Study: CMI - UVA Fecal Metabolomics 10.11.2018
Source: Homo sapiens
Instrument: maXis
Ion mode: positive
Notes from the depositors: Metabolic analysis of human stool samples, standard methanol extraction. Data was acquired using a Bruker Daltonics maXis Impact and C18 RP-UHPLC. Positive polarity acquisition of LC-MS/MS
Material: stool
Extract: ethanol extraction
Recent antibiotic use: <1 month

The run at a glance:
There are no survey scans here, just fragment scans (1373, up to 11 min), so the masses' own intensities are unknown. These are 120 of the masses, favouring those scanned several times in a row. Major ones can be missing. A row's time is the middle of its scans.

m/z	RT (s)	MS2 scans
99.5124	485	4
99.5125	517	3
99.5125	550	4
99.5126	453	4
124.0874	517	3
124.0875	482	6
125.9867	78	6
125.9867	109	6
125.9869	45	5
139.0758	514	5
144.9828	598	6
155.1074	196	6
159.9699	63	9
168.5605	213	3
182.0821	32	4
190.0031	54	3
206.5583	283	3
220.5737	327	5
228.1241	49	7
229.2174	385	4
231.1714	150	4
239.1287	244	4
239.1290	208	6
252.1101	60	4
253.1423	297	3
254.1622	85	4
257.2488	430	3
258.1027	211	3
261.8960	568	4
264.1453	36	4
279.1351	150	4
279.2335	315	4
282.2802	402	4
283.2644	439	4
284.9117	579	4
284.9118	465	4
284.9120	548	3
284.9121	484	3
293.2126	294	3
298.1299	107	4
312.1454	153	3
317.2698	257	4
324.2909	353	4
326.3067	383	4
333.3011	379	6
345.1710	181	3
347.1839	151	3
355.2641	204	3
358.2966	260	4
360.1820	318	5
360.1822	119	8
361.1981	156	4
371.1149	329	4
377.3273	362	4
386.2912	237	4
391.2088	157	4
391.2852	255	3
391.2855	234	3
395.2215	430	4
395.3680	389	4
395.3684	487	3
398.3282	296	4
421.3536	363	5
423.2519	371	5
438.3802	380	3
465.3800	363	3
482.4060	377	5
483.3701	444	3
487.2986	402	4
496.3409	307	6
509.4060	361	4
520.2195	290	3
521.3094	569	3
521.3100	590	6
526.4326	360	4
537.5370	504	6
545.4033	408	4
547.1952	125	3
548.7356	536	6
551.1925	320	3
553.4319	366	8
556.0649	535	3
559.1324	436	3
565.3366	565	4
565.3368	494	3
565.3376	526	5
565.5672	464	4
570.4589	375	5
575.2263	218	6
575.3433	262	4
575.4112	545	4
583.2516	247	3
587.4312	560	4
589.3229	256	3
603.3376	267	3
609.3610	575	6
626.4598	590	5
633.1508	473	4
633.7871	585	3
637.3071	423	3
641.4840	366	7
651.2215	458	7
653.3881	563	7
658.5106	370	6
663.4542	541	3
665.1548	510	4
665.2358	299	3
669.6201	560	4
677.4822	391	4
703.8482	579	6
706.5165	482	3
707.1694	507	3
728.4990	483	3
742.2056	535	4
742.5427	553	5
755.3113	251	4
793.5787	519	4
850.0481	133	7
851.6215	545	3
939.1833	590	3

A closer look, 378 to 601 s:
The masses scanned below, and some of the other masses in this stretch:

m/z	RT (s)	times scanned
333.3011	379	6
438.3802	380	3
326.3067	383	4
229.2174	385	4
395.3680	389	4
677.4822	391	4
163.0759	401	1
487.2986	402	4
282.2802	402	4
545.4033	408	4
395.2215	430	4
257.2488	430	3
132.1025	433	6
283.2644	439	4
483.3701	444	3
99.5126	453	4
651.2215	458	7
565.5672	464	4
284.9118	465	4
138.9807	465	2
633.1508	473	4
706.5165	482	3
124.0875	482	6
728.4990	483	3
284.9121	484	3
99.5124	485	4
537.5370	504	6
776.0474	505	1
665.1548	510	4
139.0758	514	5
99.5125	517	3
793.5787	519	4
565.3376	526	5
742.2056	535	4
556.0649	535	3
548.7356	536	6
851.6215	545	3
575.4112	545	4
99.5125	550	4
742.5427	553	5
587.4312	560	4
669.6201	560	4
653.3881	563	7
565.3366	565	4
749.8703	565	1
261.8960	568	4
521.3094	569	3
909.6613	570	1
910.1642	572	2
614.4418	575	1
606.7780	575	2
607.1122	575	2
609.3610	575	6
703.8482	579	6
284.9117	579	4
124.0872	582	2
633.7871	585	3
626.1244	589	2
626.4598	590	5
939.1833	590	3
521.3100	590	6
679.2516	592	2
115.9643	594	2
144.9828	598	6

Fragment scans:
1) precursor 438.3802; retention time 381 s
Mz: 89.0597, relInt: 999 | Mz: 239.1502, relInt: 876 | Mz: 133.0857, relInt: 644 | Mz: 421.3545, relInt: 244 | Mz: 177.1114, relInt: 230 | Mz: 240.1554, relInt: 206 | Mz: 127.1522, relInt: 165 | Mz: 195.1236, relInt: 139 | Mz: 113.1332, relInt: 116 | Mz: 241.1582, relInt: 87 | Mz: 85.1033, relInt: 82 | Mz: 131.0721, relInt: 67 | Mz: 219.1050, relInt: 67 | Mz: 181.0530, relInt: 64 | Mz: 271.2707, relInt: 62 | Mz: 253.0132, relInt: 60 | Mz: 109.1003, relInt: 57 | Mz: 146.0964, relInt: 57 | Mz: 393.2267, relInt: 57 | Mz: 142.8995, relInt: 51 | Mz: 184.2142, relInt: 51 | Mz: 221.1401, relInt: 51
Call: Peaks explained: 421.3545 C23H49O6+, 239.1502 C10H23O6+, 195.1236 C8H19O5+, 113.1332 C8H17+. Ion C23H52NO6+, likely [M+NH4]+ of C23H48O6; structure open.

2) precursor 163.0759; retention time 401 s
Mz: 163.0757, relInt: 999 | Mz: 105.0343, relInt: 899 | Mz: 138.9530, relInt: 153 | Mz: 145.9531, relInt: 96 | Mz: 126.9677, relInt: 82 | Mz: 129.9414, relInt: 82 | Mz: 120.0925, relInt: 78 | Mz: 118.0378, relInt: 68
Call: Ion C10H11O2+, likely [M+H]+ of C10H10O2; structure open.
Candidates for C10H10O2 [M+H]+, with the chance of each:
Allyl benzoate, C=CCOC(=O)c1ccccc1 (0.29)
Benzoylacetone, CC(=O)CC(=O)c1ccccc1 (0.12)
1-(7-methoxycyclohepta-1,3,4,6-tetraen-1-yl)ethanone, COC1=CC=C=CC=C1C(C)=O (0.07)
something else (0.52)

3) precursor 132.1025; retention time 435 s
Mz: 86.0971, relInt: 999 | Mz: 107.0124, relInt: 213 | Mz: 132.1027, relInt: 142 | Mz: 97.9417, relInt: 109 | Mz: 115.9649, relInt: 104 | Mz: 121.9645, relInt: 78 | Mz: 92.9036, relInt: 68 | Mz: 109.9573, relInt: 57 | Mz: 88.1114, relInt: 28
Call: Ion C6H14NO2+, likely [M+H]+ of C6H13NO2; structure open.
Candidates for C6H13NO2 [M+H]+, with the chance of each:
Isoleucine, CCC(C)C(N)C(=O)O (0.18)
Leucine, CC(C)CC(N)C(=O)O (0.06)
something else (0.76)

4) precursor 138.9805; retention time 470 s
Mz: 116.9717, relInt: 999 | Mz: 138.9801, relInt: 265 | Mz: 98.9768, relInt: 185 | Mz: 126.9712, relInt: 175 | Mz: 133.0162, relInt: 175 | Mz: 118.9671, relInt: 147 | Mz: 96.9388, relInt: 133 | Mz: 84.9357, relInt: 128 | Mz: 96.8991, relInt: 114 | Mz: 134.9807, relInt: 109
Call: Likely inorganic or metal-containing ion.

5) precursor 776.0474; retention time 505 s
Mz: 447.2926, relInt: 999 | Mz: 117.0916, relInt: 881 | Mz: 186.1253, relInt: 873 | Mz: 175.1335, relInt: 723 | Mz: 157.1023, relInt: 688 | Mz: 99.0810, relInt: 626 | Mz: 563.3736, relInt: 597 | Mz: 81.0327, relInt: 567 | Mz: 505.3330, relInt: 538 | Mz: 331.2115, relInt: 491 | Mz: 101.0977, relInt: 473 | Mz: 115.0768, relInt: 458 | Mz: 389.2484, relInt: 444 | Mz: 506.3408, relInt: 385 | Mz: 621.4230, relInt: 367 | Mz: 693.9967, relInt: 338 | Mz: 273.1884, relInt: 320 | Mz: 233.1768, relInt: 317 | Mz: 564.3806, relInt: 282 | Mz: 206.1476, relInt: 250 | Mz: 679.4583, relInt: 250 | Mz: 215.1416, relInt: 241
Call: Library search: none. Formula: undetermined. By mass alone: 117.0916 C6H13O2+, 99.0810 C6H11O+.

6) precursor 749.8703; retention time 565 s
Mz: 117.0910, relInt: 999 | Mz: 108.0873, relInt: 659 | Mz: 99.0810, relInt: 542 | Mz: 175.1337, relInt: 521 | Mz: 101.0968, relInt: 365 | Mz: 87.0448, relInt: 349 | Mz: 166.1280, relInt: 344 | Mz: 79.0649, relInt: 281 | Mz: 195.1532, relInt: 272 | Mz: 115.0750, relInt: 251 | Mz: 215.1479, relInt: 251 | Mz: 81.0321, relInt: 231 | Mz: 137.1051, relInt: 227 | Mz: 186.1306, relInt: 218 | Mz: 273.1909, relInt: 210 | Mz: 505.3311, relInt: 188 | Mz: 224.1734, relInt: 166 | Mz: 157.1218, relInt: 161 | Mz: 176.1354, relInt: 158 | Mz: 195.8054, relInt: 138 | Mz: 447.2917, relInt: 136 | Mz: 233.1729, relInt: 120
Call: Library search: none. Formula: undetermined. By mass alone: 101.0968 C6H13O+, 99.0810 C6H11O+, 87.0448 C4H7O2+.

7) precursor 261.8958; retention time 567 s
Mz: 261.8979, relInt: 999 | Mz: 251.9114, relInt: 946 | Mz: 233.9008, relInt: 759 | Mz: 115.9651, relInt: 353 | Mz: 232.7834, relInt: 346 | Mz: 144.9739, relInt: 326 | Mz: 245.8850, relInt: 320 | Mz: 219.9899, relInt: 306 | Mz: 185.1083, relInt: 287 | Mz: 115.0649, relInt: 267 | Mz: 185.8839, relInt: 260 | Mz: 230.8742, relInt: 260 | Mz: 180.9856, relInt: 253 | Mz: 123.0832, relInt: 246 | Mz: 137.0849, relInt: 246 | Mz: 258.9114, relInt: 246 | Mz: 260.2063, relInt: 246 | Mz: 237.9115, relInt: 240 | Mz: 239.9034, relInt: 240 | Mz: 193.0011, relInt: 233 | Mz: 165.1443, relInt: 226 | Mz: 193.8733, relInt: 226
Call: Likely inorganic or metal-containing ion.

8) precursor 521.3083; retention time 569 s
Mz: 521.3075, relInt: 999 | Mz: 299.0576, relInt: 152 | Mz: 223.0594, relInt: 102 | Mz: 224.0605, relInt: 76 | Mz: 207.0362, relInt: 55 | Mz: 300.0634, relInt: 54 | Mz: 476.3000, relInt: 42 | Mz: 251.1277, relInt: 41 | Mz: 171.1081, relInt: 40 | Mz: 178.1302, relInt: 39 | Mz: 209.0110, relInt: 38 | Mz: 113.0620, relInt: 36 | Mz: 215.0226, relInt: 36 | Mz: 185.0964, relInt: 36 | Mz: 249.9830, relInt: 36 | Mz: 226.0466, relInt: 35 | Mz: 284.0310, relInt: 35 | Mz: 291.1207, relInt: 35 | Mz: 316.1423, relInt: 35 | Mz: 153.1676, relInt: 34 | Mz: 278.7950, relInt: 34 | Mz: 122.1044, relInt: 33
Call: Likely siloxane background ion. This scan alone may not settle the call.

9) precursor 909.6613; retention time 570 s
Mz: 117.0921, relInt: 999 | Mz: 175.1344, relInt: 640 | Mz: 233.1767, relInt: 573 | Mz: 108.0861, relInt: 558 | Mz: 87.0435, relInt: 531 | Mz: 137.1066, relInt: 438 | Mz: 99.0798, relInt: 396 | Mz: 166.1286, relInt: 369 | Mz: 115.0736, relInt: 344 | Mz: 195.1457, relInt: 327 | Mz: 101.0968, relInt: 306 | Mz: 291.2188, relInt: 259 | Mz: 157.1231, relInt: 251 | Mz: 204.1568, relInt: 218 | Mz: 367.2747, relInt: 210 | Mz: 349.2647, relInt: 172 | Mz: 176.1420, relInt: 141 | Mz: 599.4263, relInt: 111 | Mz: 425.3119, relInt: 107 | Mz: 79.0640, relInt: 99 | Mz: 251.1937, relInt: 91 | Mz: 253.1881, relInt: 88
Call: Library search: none. Formula: undetermined. By mass alone: 157.1231 C9H17O2+, 101.0968 C6H13O+.

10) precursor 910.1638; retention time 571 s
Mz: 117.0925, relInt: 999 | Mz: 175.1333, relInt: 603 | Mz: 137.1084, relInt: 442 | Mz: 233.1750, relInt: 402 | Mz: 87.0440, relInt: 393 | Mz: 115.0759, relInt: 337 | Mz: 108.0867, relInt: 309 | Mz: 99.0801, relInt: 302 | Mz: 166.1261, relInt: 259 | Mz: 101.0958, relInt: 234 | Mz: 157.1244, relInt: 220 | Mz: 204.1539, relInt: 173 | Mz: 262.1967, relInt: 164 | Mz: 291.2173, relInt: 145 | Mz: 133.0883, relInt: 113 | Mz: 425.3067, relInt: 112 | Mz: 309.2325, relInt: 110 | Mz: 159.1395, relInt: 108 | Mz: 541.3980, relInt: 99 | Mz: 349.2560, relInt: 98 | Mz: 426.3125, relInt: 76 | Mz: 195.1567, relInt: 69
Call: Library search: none. Formula: undetermined. By mass alone: 137.1084 C8H13N2+, 115.0759 C6H11O2+, 87.0440 C4H7O2+.

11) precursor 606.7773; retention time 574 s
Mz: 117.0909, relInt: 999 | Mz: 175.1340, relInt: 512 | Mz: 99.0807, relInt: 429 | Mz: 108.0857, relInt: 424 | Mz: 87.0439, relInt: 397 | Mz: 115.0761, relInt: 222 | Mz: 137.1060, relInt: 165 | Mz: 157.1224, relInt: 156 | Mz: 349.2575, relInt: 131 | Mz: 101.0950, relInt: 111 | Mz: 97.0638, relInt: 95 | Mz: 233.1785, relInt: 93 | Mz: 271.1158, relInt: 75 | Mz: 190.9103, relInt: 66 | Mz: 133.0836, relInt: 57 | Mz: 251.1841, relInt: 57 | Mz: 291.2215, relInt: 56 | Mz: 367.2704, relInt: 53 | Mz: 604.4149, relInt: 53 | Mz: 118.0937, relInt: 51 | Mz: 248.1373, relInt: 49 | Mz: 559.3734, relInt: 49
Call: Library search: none. Formula: undetermined. By mass alone: 115.0761 C6H11O2+, 99.0807 C6H11O+, 87.0439 C4H7O2+.

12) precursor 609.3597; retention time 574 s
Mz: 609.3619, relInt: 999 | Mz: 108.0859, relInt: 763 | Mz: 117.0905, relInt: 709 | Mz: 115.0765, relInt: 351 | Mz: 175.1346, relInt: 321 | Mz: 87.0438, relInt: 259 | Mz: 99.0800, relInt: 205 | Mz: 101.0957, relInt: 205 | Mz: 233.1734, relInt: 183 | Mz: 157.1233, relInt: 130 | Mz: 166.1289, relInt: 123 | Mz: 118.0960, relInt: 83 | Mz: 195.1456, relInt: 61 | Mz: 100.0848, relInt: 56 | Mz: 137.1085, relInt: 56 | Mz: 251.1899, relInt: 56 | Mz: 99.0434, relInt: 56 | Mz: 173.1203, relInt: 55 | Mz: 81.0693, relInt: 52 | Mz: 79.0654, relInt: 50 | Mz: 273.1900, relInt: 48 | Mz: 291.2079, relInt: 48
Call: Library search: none. Formula: undetermined. By mass alone: 157.1233 C9H17O2+, 87.0438 C4H7O2+.

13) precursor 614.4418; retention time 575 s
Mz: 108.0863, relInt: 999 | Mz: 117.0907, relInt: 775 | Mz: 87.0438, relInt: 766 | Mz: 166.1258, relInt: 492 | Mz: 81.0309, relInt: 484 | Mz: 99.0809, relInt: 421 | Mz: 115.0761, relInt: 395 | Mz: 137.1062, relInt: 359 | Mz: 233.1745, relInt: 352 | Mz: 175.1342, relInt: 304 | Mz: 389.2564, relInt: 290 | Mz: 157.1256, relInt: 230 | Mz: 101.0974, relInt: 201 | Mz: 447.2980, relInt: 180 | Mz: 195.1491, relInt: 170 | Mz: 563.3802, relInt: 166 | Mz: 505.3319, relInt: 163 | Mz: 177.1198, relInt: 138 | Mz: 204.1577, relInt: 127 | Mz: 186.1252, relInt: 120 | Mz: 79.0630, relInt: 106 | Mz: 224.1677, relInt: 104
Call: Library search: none. Formula: undetermined. By mass alone: 115.0761 C6H11O2+, 99.0809 C6H11O+, 87.0438 C4H7O2+.

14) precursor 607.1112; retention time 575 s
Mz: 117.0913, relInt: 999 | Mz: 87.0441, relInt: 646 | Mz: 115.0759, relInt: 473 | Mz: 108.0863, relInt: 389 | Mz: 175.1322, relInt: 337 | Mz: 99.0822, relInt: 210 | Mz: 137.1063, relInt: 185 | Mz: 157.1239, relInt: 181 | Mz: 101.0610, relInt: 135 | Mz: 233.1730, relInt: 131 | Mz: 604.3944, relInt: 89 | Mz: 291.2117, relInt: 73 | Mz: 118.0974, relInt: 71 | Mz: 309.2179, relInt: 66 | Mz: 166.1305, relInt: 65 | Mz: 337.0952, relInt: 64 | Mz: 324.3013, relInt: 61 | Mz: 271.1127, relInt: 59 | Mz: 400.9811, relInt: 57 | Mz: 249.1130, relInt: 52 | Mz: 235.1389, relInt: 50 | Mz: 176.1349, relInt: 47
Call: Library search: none. Formula: undetermined. By mass alone: 117.0913 C6H13O2+, 115.0759 C6H11O2+, 87.0441 C4H7O2+.

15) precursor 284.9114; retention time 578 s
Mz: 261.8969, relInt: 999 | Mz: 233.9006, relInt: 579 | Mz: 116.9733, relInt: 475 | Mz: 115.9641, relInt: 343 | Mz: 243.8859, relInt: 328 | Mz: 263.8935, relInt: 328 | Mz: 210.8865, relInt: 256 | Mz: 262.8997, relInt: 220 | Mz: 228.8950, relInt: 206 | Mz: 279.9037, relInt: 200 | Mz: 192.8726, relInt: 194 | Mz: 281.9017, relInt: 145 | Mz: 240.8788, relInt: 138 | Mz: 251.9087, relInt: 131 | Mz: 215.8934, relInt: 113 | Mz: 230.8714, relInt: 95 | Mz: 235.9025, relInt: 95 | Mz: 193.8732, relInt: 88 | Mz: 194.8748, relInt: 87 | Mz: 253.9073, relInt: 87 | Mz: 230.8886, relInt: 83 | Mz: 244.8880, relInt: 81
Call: Likely inorganic or metal-containing ion.

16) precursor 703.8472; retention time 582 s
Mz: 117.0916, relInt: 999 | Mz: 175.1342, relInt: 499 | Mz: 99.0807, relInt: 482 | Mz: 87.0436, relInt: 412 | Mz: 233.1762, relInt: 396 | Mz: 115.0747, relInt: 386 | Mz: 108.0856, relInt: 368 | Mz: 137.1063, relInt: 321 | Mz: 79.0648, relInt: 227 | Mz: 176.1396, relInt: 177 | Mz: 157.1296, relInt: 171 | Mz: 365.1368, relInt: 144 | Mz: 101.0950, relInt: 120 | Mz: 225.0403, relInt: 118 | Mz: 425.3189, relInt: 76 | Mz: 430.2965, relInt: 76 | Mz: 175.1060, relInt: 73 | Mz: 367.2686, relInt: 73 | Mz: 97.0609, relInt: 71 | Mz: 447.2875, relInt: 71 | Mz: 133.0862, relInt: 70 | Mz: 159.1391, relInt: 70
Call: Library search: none. Formula: undetermined. By mass alone: 159.1391 C9H19O2+, 133.0862 C6H13O3+, 117.0916 C6H13O2+, 99.0807 C6H11O+, 87.0436 C4H7O2+.

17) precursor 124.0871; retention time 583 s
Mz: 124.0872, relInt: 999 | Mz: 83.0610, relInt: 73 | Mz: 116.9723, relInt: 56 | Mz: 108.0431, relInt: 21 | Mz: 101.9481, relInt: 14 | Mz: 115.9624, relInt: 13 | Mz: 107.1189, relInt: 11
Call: Ion formula C6H10N3+; adduct and structure open. This scan alone may not settle the call.

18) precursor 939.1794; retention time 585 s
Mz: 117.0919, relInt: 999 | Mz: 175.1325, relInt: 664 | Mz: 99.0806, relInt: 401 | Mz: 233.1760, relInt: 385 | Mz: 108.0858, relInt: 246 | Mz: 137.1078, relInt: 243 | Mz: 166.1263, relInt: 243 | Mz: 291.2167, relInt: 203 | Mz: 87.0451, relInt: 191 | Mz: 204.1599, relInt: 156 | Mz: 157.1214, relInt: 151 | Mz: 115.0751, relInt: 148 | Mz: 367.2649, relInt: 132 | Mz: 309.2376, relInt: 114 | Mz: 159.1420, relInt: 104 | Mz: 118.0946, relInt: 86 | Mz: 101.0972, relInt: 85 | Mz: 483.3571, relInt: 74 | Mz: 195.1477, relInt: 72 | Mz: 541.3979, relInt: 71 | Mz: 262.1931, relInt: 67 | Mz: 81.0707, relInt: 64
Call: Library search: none. Formula: undetermined. By mass alone: 137.1078 C8H13N2+, 117.0919 C6H13O2+, 99.0806 C6H11O+, 81.0707 C6H9+.

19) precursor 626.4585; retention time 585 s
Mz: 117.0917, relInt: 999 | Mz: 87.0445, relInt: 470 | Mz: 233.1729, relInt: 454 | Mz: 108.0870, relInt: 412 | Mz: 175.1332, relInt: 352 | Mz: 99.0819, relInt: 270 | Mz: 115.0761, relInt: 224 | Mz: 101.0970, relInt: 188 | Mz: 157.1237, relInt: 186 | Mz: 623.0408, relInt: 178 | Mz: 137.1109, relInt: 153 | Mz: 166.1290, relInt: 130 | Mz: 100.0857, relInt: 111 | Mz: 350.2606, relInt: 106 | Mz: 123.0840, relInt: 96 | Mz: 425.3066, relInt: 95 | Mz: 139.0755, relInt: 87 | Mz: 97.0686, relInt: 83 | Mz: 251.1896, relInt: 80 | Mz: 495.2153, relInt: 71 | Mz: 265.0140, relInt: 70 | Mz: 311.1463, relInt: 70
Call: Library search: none. Formula: undetermined. By mass alone: 117.0917 C6H13O2+, 115.0761 C6H11O2+, 101.0970 C6H13O+, 87.0445 C4H7O2+.

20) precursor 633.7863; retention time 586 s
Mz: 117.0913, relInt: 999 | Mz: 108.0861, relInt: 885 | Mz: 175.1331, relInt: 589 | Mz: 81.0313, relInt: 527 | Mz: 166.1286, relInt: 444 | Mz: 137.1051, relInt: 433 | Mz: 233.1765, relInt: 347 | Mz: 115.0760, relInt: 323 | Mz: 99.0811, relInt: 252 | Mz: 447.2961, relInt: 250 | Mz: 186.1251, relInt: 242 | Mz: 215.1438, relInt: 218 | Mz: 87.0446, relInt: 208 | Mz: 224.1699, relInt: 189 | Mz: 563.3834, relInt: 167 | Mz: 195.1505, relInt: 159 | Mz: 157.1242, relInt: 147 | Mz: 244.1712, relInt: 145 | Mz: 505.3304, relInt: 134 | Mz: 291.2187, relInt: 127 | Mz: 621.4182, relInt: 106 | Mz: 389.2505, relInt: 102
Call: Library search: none. Formula: undetermined. By mass alone: 117.0913 C6H13O2+, 115.0760 C6H11O2+, 99.0811 C6H11O+, 87.0446 C4H7O2+.

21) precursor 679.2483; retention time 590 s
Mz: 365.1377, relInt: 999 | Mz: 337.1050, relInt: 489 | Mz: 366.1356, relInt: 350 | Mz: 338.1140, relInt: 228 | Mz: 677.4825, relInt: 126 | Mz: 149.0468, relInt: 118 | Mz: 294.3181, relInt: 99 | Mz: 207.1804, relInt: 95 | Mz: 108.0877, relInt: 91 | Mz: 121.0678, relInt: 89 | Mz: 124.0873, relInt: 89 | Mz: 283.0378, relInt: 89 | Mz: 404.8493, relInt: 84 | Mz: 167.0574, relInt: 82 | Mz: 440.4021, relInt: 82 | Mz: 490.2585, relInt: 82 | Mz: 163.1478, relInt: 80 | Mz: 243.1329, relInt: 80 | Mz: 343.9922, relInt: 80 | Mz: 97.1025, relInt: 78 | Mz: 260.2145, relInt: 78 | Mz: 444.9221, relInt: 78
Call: Fragment formulas: 338.1140 C18H16N3O4+, 149.0468 C6H5N4O+. Best ion formula, uncertain: C35H35N8O5S+.
Candidates for C35H34N8O5S [M+H]+, with the chance of each:
[C-]#[N+]C(=Cc1cc2c(s1)-c1ccc(N(C)CCOC(=O)NCc3ccc(COc4nc(N)nc5nc[nH]c45)cc3)cc1C2(C)C)C(=O)OC (0.21)
COC(=O)C(C#N)=Cc1cc2c(s1)-c1ccc(N(C)CCOC(=O)NCc3ccc(COc4nc(N)nc5nc[nH]c45)cc3)cc1C2(C)C (0.08)
something else (0.71)

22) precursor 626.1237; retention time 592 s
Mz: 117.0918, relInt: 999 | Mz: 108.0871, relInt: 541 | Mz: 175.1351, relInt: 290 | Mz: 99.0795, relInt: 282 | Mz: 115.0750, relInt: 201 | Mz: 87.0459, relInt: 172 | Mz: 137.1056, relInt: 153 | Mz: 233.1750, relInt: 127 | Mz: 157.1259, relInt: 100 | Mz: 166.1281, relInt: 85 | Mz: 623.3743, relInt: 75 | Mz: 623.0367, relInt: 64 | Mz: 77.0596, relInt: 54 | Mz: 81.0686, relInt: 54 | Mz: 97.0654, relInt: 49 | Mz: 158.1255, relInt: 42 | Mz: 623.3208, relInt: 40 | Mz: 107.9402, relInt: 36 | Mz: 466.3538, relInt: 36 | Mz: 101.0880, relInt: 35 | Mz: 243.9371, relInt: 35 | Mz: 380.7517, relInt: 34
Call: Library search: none. Formula: undetermined. By mass alone: 117.0918 C6H13O2+, 77.0596 C3H9O2+.

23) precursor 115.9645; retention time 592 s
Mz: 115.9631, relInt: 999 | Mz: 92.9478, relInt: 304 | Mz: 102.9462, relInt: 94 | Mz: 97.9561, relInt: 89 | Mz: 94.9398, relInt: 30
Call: Likely inorganic or metal-containing ion.

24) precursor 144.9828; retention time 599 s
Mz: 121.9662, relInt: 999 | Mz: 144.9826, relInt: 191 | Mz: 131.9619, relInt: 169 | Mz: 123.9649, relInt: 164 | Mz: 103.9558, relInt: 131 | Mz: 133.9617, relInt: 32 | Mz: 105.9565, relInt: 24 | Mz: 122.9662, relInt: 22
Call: Likely inorganic or metal-containing ion.

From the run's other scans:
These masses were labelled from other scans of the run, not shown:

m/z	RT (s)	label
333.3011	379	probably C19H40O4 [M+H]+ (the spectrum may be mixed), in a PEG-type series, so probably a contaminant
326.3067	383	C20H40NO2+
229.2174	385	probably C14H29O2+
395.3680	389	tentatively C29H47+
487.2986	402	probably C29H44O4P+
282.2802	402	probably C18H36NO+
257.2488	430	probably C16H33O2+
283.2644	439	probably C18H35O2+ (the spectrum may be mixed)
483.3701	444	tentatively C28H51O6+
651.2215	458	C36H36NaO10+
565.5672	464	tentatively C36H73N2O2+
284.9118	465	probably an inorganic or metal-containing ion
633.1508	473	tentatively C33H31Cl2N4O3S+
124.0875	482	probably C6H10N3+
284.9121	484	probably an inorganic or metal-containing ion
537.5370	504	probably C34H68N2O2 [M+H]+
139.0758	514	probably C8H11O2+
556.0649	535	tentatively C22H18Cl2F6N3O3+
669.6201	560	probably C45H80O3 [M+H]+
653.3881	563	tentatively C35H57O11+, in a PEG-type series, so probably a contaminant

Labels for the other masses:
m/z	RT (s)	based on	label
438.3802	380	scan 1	probably C23H48O6 [M+NH4]+, in a PEG-type series, so probably a contaminant
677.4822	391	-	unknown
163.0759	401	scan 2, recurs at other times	probably C10H10O2 [M+H]+ (perhaps background, or a peak's tail)
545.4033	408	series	likely a PEG-type polymer or detergent, one of a series with steps of C2H4O
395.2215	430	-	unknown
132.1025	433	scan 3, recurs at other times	probably C6H13NO2 [M+H]+ (perhaps background, or a peak's tail)
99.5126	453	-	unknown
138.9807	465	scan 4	probably an inorganic or metal-containing ion
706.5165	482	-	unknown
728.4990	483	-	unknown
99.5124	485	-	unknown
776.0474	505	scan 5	unknown
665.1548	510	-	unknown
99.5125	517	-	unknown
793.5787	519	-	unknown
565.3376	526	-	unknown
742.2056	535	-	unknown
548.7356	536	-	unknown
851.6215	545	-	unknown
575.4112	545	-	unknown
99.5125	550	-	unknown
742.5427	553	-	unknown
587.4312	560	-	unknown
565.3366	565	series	likely a PEG-type polymer or detergent, one of a series with steps of C2H4O
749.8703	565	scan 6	unknown
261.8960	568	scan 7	probably an inorganic or metal-containing ion
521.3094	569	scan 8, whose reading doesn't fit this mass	likely a PEG-type polymer or detergent, one of a series with steps of C2H4O
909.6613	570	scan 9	unknown
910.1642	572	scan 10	unknown
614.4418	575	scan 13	unknown
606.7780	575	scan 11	unknown
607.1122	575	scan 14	unknown
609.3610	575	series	likely a PEG-type polymer or detergent, one of a series with steps of C2H4O
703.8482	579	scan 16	unknown
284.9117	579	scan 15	probably an inorganic or metal-containing ion
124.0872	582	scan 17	probably C6H10N3+
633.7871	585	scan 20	unknown
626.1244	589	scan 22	unknown
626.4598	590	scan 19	unknown
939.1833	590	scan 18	unknown
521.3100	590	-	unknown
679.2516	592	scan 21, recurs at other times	tentatively C35H35N8O5S+ (perhaps background, or a peak's tail)
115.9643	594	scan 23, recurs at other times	probably an inorganic or metal-containing ion (perhaps background, or a peak's tail)
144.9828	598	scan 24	probably an inorganic or metal-containing ion